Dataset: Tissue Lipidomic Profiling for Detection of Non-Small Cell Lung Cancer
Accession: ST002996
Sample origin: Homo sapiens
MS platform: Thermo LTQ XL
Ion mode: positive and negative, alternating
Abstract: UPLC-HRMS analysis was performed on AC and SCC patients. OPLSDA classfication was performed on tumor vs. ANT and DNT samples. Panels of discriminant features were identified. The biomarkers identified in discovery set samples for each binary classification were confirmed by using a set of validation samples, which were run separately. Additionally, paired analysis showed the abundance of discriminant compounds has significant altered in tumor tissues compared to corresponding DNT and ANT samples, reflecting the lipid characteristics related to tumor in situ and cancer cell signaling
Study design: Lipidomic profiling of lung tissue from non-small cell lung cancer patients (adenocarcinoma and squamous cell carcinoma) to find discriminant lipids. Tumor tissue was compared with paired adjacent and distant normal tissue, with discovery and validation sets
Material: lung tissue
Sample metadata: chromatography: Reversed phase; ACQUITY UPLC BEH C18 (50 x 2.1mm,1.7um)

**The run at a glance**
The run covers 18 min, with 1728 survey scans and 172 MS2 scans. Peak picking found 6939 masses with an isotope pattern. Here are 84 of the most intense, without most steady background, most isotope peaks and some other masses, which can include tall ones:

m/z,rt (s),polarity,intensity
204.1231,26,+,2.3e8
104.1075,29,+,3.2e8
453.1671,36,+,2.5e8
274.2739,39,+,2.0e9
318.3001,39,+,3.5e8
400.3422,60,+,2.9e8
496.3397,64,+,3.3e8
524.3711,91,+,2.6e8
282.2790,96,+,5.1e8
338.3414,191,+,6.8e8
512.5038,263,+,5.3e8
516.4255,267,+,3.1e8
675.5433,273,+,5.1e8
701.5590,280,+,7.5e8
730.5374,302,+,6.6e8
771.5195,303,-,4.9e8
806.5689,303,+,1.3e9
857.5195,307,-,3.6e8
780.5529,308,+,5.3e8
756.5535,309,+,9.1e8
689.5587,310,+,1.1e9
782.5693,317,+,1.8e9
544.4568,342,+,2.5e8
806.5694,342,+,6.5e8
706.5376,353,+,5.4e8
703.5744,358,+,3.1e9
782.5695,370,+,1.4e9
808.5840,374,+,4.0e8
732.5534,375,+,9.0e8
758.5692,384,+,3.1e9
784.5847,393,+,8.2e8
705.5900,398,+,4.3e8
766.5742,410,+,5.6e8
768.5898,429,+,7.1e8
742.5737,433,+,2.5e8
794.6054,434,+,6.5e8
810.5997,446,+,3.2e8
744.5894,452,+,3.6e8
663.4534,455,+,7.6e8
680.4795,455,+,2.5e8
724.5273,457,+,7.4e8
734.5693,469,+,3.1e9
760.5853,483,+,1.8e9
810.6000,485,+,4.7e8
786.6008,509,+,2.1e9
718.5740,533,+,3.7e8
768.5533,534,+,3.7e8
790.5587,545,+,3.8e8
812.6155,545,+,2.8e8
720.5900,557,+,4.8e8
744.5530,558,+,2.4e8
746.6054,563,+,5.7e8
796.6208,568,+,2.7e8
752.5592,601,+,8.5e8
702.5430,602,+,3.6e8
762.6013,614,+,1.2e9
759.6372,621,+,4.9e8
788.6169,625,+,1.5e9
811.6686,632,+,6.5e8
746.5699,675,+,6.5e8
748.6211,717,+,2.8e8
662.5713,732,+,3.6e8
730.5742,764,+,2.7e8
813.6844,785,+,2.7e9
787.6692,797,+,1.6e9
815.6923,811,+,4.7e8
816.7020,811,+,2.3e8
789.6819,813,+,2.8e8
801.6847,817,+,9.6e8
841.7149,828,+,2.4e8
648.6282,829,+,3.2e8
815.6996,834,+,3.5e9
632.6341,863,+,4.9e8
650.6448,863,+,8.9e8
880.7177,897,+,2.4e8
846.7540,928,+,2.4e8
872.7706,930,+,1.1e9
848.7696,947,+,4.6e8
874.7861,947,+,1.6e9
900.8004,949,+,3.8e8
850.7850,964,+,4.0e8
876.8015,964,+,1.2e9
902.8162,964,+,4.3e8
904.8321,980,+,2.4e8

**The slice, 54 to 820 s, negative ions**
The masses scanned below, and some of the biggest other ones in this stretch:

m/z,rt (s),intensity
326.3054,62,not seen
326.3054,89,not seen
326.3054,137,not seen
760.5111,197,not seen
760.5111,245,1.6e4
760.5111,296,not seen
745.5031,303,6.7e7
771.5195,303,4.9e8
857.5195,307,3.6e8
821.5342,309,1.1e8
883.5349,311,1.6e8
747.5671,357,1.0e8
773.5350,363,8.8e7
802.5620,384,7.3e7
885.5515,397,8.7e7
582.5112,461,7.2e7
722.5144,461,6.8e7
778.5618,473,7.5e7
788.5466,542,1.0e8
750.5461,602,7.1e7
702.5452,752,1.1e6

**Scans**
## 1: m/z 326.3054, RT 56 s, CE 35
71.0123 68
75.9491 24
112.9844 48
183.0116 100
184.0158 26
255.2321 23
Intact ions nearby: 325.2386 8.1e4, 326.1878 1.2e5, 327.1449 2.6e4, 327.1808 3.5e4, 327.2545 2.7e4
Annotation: Best ion formula, uncertain: C20H40NO2-.

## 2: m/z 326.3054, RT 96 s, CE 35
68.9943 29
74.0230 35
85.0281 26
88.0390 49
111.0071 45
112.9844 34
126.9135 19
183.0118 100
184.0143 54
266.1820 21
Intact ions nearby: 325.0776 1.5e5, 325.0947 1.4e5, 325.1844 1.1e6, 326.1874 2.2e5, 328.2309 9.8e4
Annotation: Best ion formula, uncertain: C20H40NO2-.

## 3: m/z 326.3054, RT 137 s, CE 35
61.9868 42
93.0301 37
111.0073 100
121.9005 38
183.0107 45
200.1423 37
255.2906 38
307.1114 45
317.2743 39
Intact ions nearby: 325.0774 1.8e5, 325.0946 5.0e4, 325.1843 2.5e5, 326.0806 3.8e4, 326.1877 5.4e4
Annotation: Best ion formula, uncertain: C20H40NO2-.

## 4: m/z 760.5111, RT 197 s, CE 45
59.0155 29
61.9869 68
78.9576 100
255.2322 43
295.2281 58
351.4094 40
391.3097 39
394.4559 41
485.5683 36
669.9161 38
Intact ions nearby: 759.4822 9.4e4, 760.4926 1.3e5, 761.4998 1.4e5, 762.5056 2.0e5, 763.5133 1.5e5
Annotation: Best ion formula, uncertain: C40H75NO10P-.

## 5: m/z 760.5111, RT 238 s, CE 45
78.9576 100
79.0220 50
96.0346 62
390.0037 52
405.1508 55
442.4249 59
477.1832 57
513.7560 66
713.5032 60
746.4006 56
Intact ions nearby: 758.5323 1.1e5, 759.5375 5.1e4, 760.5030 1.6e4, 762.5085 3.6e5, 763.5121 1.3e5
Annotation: Best ion formula, uncertain: C40H75NO10P-.

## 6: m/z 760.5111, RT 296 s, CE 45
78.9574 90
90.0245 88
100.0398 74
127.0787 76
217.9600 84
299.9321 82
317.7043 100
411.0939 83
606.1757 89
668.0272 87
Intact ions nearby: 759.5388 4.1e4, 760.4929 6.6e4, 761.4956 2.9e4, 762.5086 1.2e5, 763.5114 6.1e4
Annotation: Best ion formula, uncertain: C40H75NO10P-. Some main peaks are unassigned, so the spectrum may be mixed.

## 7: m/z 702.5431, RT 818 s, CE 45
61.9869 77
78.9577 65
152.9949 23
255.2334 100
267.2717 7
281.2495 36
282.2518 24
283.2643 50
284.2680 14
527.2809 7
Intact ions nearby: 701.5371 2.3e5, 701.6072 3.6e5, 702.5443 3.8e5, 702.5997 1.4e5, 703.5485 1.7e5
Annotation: Best ion formula, uncertain: C39H77NO7P-. The call may need more than this one scan. Confidence 0.77.
Peak formulas, by exact mass:
152.9949: C3H6O5P-
255.2334: C16H31O2-
281.2495: C18H33O2-
283.2643: C18H35O2-

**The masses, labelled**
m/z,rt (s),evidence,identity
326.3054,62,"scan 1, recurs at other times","tentatively C20H40NO2- (not in the survey scan, so doubtful) (perhaps background, or a peak's tail)"
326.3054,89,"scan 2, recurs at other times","tentatively C20H40NO2- (not in the survey scan, so doubtful) (perhaps background, or a peak's tail)"
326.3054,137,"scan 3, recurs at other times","tentatively C20H40NO2- (not in the survey scan, so doubtful) (perhaps background, or a peak's tail)"
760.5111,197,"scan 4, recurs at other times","tentatively C40H75NO10P- (not in the survey scan, so doubtful) (perhaps background, or a peak's tail)"
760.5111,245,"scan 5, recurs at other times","tentatively C40H75NO10P- (perhaps background, or a peak's tail)"
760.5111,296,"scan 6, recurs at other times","tentatively C40H75NO10P- (the spectrum may be mixed) (not in the survey scan, so doubtful) (perhaps background, or a peak's tail)"
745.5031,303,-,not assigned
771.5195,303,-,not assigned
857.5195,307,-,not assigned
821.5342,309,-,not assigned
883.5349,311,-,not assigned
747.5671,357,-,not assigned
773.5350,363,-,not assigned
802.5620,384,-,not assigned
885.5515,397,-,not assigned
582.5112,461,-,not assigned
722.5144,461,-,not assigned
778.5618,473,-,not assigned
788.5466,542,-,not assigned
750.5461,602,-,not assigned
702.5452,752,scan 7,tentatively C39H77NO7P-